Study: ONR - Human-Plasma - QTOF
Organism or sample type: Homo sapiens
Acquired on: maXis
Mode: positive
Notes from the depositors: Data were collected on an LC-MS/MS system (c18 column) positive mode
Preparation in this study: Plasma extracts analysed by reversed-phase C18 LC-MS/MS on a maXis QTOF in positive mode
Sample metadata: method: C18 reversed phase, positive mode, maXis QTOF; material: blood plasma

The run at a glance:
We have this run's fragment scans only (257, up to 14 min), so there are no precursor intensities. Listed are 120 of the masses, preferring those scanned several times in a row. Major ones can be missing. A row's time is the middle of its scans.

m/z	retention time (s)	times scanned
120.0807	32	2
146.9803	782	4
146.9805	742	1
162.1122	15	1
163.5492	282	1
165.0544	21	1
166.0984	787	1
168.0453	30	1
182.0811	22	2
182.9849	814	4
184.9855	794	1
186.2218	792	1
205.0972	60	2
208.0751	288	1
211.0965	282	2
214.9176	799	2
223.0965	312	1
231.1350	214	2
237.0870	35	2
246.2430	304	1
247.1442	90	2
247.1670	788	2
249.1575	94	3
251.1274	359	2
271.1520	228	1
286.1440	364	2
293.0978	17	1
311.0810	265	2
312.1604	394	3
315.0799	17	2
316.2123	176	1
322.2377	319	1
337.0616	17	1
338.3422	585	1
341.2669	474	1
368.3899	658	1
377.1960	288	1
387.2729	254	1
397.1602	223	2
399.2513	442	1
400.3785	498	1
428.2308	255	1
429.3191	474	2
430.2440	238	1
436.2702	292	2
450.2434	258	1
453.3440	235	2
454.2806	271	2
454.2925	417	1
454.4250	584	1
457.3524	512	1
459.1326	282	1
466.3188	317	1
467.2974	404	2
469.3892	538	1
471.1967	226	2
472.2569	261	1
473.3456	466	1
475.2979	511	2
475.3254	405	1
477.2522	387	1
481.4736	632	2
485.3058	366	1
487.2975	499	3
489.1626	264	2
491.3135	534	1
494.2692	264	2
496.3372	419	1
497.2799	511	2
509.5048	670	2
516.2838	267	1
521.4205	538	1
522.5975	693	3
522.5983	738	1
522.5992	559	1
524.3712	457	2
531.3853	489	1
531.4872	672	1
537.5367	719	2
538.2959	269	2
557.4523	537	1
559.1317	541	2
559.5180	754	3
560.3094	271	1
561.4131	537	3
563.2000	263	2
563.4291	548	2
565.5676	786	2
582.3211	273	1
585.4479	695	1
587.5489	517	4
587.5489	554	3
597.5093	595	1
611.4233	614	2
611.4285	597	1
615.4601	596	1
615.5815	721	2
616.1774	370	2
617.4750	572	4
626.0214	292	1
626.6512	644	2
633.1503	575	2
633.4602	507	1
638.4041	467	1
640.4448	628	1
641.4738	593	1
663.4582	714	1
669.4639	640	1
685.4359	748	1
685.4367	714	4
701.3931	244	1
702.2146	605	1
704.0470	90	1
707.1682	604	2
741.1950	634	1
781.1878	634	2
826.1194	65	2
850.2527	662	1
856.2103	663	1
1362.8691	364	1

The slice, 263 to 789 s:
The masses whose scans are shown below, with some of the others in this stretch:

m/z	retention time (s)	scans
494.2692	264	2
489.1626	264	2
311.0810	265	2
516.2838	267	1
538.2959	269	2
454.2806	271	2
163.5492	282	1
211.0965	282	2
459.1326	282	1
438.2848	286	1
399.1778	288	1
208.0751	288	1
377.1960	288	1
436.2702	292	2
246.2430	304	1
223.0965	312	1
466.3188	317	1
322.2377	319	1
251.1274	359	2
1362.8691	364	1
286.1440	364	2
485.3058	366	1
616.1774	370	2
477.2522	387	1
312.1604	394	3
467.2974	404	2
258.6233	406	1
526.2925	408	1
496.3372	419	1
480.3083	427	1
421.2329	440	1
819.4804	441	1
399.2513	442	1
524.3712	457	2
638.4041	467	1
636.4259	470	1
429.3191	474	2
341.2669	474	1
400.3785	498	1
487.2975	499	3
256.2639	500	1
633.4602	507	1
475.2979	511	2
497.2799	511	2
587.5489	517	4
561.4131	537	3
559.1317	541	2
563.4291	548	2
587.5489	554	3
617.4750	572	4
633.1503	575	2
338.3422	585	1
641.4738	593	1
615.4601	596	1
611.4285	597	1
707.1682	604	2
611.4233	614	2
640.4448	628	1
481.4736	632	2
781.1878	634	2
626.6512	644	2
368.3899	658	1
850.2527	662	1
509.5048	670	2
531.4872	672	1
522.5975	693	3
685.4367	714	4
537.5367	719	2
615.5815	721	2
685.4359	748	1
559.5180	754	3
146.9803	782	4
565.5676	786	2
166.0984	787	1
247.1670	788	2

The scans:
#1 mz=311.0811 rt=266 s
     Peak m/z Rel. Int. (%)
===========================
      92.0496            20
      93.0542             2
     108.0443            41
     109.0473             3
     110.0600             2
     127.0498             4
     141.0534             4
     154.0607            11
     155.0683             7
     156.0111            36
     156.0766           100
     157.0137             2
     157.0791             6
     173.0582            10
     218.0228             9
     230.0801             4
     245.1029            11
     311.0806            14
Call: Likely Sulfadimethoxine, COc1cc(NS(=O)(=O)c2ccc(N)cc2)nc(OC)n1 (C12H14N4O4S, [M+H]+). Class: Benzene and substituted derivatives.
Assigned peaks: 311.0806: C12H15N4O4S+ (precursor); 245.1029: C12H13N4O2+; 218.0228: C6H8N3O4S+ from *S(=O)(=O)Nc1cc(OC)nc(OC)n1; 156.0766: C6H10N3O2+ from *Nc1cc(OC)nc(OC)n1; 156.0111: C6H6NO2S+ from *S(=O)(=O)c1ccc(N)cc1; 154.0607: C6H8N3O2+ from *Nc1cc(OC)nc(OC)n1; 127.0498: C5H7N2O2+; 108.0443: C6H6NO+; 92.0496: C6H6N+ from *c1ccc(N)cc1
Structure candidates for C12H14N4O4S [M+H]+, most likely first: Sulfadimethoxine, COc1cc(NS(=O)(=O)c2ccc(N)cc2)nc(OC)n1 0.79; sulphamoprine, COc1cc(OC)nc(NS(=O)(=O)c2ccc(N)cc2)n1 0.09; Sulfadoxine, COc1ncnc(NS(=O)(=O)c2ccc(N)cc2)c1OC 0.05; other 0.07

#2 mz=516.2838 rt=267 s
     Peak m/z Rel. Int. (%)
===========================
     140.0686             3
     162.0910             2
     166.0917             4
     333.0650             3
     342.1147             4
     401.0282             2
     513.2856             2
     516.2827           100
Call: Ion formula probably C22H46NO10S+. A better scan would help confirm this.

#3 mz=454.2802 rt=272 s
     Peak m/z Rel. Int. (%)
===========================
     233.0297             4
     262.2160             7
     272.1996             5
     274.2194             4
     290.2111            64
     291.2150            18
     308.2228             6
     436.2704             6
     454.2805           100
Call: Likely formula C24H39NO7 ([M+H]+, ion C24H40NO7+).
Assigned peaks: 454.2805: C24H40NO7+ (precursor); 436.2704: C24H38NO6+; 308.2228: C18H30NO3+; 290.2111: C18H28NO2+; 272.1996: C18H26NO+; 262.2160: C17H28NO+

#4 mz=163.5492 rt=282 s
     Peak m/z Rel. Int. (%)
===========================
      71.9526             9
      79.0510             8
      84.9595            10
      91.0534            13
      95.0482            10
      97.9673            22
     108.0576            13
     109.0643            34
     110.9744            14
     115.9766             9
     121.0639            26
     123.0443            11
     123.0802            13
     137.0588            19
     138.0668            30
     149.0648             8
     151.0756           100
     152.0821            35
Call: No annotation.

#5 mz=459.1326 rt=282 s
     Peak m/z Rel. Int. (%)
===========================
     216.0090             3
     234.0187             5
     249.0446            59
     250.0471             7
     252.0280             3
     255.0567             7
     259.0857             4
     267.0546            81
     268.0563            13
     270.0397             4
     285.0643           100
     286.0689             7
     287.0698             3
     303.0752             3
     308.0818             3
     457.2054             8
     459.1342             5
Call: Candidate ion formulas, none certain: C21H23N4O6S+ 0.16.

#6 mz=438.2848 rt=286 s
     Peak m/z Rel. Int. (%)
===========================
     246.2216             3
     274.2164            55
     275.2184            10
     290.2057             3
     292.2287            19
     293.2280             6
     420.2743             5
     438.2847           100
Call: Ion formula probably C24H40NO6+. A better scan would help confirm this.
Assigned peaks: 438.2847: C24H40NO6+ (precursor); 420.2743: C24H38NO5+; 274.2164: C18H28NO+; 246.2216: C17H28N+

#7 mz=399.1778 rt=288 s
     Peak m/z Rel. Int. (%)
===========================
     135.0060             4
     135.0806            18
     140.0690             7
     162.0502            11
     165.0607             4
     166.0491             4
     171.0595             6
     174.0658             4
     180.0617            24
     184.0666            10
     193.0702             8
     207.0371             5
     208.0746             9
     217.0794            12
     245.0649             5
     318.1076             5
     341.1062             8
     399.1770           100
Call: Ion formula probably C21H28NaO6+. A better scan would help confirm this.

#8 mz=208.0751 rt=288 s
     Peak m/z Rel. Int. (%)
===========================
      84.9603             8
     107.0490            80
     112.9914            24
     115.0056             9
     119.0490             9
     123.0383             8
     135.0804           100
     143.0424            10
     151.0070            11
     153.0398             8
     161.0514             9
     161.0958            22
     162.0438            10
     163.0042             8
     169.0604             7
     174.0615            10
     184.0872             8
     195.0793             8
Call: No confident match or formula.

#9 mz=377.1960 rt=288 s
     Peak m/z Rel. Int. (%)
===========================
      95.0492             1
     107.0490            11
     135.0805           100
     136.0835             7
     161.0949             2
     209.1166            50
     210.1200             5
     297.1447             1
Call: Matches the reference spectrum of Bisphenol A bis(2,3-dihydroxypropyl) ether. Formula C21H28O6, ion [M+H]+, structure CC(C)(c1ccc(OCC(O)CO)cc1)c1ccc(OCC(O)CO)cc1. Belongs to Benzenoids / Benzene and substituted derivatives.
Assigned peaks: 209.1166: C12H17O3+ from *C(C)(C)c1ccc(OCC(O)CO)cc1; 135.0805: C9H11O+; 107.0490: C7H7O+; 95.0492: C6H7O+

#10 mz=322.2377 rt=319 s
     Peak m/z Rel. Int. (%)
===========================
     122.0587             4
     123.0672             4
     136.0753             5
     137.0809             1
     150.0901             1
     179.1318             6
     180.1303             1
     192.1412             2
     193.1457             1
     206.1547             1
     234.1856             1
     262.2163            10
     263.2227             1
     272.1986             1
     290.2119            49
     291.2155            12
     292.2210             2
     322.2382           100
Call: Tentatively methyl 12-(5-hydroxy-6-methyl-2-pyridinyl)dodecanoate, COC(=O)CCCCCCCCCCCc1ccc(O)c(C)n1 or a related isomer (C19H31NO3, [M+H]+).
Assigned peaks: 322.2382: C19H32NO3+ (precursor); 290.2119: C18H28NO2+; 262.2163: C17H28NO+; 136.0753: C8H10NO+
Structure candidates for C19H31NO3 [M+H]+, most likely first: methyl 12-(5-hydroxy-6-methyl-2-pyridinyl)dodecanoate, COC(=O)CCCCCCCCCCCc1ccc(O)c(C)n1 0.27; other 0.73

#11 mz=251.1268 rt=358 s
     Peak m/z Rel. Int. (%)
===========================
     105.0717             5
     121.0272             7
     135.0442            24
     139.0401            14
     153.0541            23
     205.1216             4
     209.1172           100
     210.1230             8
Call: Likely formula C14H18O4 ([M+H]+, ion C14H19O4+).
Assigned peaks: 209.1172: C12H17O3+; 205.1216: C13H17O2+; 153.0541: C8H9O3+; 135.0442: C8H7O2+

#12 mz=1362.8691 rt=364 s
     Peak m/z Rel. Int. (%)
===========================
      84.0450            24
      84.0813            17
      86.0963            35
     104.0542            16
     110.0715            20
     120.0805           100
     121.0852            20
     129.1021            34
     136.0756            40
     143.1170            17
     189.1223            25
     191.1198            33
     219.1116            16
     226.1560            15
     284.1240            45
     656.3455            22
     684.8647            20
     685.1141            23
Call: By mass alone: 136.0756 C8H10NO+, 129.1021 C6H13N2O+, 120.0805 C8H10N+, 86.0963 C5H12N+, 84.0813 C5H10N+, 84.0450 C4H6NO+. Commonly read as 136.0756 (tyrosine immonium), 120.0805 (phenylalanine immonium), 86.0963 (leucine or isoleucine immonium), though other structures fit.

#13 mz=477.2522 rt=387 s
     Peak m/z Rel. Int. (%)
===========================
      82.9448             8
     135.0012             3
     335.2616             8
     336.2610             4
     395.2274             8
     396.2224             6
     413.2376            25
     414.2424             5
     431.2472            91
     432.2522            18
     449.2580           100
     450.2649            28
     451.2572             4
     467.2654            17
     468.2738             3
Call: Neutral losses: CO to 449.2580, CH2O2 to 431.2472.

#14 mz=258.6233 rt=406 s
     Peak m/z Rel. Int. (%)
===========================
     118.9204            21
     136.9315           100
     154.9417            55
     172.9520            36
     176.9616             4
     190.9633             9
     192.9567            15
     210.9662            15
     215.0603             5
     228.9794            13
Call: Reads as inorganic or metal-containing ion.

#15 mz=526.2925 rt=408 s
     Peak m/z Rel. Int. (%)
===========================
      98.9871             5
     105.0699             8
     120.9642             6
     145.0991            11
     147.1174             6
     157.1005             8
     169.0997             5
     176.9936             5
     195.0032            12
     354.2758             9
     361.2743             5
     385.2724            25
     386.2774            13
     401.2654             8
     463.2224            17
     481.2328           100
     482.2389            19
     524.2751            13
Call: Ion formula probably C27H45NO7P+. A better scan would help confirm this.
Assigned peaks: 481.2328: C25H38O7P+; 463.2224: C25H36O6P+; 385.2724: C25H37O3+; 361.2743: C23H37O3+; 157.1005: C12H13+; 147.1174: C11H15+; 105.0699: C8H9+

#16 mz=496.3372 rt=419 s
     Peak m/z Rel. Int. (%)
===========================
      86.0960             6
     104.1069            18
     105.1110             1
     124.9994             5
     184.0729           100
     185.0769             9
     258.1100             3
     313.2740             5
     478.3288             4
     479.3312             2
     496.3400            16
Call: Fragments are those of a lysophosphatidylcholine. Mass fits LPC 16:0, C24H50NO7P, as [M+H]+.
Assigned peaks: 496.3400: C24H51NO7P+ (precursor); 478.3288: C24H49NO6P+; 313.2740: C19H37O3+; 184.0729: C5H15NO4P+; 124.9994: C2H6O4P+; 104.1069: C5H14NO+; 86.0960: C5H12N+

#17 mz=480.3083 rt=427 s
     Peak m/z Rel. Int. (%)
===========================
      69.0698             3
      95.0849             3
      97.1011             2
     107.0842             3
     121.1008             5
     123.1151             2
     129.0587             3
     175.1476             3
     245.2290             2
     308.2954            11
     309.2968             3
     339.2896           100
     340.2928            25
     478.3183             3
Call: [M+H]+ of LPE 18:1, C23H46NO7P (rule-based lipid annotation).
Assigned peaks: 339.2896: C21H39O3+; 308.2954: C20H38NO+; 121.1008: C9H13+

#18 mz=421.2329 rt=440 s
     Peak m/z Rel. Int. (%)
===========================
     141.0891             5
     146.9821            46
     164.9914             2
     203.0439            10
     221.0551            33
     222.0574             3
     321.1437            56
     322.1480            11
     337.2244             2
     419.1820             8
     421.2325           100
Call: Composition C18H39NaO7P+; not identified further.
Assigned peaks: 421.2325: C18H39NaO7P+ (precursor); 321.1437: C12H27NaO6P+; 221.0551: C6H15NaO5P+; 203.0439: C6H13NaO4P+; 164.9914: C2H7NaO5P+; 146.9821: C2H5NaO4P+; 141.0891: C6H14NaO2+

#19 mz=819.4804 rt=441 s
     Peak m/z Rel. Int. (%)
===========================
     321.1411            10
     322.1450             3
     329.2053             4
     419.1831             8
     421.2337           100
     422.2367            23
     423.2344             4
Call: Ion formula probably C36H78NaO14P2+.

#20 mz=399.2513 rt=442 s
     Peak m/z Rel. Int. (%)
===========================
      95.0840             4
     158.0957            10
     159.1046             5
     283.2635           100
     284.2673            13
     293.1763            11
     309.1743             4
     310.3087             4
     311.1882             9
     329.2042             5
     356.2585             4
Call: Composition C18H40O7P+; not identified further. Another ion of the same compound would help confirm this. Much of the strong signal is not assigned to this ion.

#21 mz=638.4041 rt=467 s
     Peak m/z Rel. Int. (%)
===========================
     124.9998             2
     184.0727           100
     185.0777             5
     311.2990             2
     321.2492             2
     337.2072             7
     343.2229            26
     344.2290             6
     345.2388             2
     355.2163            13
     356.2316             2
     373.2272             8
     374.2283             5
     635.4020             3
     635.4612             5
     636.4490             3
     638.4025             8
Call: Ion formula probably C31H61NO10P+.
Assigned peaks: 638.4025: C31H61NO10P+ (precursor); 374.2283: C15H37NO7P+; 343.2229: C15H36O6P+; 184.0727: C5H15NO4P+

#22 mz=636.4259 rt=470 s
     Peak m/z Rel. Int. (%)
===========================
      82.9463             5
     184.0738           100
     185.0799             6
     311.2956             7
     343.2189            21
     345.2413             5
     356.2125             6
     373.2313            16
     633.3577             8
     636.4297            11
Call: Ion formula probably C32H63NO9P+. A better scan would help confirm this.
Assigned peaks: 636.4297: C32H63NO9P+ (precursor); 345.2413: C22H33O3+; 311.2956: C20H39O2+; 184.0738: C5H15NO4P+

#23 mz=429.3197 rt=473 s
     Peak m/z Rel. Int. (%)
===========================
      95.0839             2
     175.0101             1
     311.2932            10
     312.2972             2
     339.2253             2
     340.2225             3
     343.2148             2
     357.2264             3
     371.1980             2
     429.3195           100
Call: Ion formula probably C24H45O6+. A better scan would help confirm this.

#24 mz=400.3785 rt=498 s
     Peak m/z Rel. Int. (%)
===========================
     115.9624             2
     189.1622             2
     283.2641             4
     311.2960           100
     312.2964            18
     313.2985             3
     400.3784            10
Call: Composition C24H50NO3+; not identified further. A better scan would help confirm this.

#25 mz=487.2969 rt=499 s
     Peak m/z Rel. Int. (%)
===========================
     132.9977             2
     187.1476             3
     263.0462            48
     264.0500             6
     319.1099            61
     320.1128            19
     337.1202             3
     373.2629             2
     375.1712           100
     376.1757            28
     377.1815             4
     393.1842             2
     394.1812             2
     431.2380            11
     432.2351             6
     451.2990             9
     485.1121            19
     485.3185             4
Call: [M+H]+ of C29H43O4P; best candidate, uncertain: CC(C)(C)c1cc2c(c(C(C)(C)C)c1)OP(=O)(O)Oc1c(cc(C(C)(C)C)cc1C(C)(C)C)C2.
Assigned peaks: 375.1712: C21H28O4P+; 319.1099: C17H20O4P+; 263.0462: C13H12O4P+
Structure candidates for C29H43O4P [M+H]+, most likely first: CC(C)(C)c1cc2c(c(C(C)(C)C)c1)OP(=O)(O)Oc1c(cc(C(C)(C)C)cc1C(C)(C)C)C2 0.58; other 0.42

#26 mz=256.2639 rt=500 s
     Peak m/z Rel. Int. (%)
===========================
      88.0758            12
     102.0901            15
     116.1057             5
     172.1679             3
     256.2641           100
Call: Composition C16H34NO+; not identified further. A better scan would help confirm this.

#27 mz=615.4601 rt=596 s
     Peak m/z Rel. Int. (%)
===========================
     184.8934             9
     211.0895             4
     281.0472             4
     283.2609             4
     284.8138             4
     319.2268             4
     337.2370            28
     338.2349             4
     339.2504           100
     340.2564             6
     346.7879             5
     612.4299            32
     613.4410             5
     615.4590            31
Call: Ion formula probably C36H64NaO6+. The call may need more than this one scan.
Assigned peaks: 615.4590: C36H64NaO6+ (precursor); 339.2504: C18H36NaO4+; 337.2370: C20H33O4+; 319.2268: C20H31O3+

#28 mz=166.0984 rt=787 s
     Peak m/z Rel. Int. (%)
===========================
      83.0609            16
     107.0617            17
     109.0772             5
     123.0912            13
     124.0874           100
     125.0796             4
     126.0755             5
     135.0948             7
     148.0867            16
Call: Likely formula C8H11N3O ([M+H]+, ion C8H12N3O+).
Assigned peaks: 148.0867: C8H10N3+; 124.0874: C6H10N3+; 123.0912: C7H11N2+; 83.0609: C4H7N2+

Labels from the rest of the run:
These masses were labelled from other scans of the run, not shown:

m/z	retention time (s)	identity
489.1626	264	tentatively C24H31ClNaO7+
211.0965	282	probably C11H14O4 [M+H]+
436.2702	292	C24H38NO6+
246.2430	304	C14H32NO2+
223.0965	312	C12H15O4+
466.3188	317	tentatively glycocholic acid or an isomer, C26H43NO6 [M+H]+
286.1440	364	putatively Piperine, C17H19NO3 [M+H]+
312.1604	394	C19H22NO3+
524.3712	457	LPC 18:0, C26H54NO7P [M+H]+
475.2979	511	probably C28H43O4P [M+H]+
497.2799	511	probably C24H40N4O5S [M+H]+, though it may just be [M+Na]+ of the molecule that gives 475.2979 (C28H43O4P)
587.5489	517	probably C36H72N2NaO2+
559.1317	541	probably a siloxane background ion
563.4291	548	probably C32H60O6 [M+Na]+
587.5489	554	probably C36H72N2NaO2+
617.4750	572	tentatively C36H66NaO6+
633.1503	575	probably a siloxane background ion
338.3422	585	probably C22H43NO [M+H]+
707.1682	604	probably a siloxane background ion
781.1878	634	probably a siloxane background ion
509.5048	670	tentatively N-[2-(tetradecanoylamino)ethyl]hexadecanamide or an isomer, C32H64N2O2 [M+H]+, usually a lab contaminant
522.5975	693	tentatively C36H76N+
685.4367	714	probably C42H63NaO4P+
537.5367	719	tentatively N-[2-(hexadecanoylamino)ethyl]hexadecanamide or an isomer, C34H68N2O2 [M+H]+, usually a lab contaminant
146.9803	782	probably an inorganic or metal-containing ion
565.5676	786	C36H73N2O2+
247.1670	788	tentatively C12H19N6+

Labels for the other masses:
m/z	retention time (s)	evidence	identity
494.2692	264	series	probably an ethoxylated polymer, in a series 44.026 Da apart in neutral mass
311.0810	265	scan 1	likely Sulfadimethoxine, C12H14N4O4S [M+H]+, often an added standard
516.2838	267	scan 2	tentatively C22H46NO10S+, in a PEG-type series, so probably a contaminant
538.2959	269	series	probably an ethoxylated polymer, in a series 44.026 Da apart in neutral mass
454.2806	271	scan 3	probably C24H39NO7 [M+H]+
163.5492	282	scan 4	unlabelled
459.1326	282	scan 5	unlabelled
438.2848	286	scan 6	tentatively C24H40NO6+
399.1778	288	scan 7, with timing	probably [M+Na]+ of the molecule that gives 377.1960 (putatively Bisphenol A bis(2,3-dihydroxypropyl) ether), usually a lab contaminant
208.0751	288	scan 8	unlabelled
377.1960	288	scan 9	putatively Bisphenol A bis(2,3-dihydroxypropyl) ether, C21H28O6 [M+H]+, usually a lab contaminant
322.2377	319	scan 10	tentatively methyl 12-(5-hydroxy-6-methyl-2-pyridinyl)dodecanoate or an isomer, C19H31NO3 [M+H]+
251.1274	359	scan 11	probably C14H18O4 [M+H]+
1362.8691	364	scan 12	unlabelled
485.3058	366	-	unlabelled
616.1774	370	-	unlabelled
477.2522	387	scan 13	unlabelled
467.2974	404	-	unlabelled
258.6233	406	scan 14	probably an inorganic or metal-containing ion
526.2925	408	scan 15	tentatively C27H45NO7P+
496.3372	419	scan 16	LPC 16:0, C24H50NO7P [M+H]+
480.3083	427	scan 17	LPE 18:1, C23H46NO7P [M+H]+
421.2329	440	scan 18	C18H39NaO7P+
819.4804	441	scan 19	tentatively C36H78NaO14P2+
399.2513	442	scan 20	probably C18H40O7P+ (the spectrum may be mixed)
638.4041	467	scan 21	tentatively C31H61NO10P+
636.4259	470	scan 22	tentatively C32H63NO9P+
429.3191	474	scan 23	tentatively C24H45O6+
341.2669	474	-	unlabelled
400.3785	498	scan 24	probably C24H50NO3+
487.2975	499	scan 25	tentatively CC(C)(C)c1cc2c(c(C(C)(C)C)c1)OP(=O)(O)Oc1c(cc(C(C)(C)C)cc1C(C)(C)C)C2, C29H43O4P [M+H]+, usually a lab contaminant
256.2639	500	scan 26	probably C16H34NO+
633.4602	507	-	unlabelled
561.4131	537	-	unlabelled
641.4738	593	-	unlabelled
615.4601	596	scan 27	tentatively C36H64NaO6+
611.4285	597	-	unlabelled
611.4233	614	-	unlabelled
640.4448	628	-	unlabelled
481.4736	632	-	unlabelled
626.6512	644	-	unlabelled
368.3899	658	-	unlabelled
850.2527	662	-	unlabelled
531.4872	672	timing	probably [M+Na]+ of the molecule that gives 509.5048 (C32H64N2O2), usually a lab contaminant
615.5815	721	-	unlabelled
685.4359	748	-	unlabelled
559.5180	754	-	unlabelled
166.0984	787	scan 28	probably C8H11N3O [M+H]+

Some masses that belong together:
- At 288 s, 2 masses probably come from one molecule, putatively Bisphenol A bis(2,3-dihydroxypropyl) ether (C21H28O6), usually a lab contaminant: 377.1960 [M+H]+ and 399.1778 [M+Na]+.
- At 670 s, 2 masses probably come from one molecule, tentatively N-[2-(tetradecanoylamino)ethyl]hexadecanamide or an isomer (C32H64N2O2), usually a lab contaminant: 509.5048 [M+H]+ and 531.4872 [M+Na]+.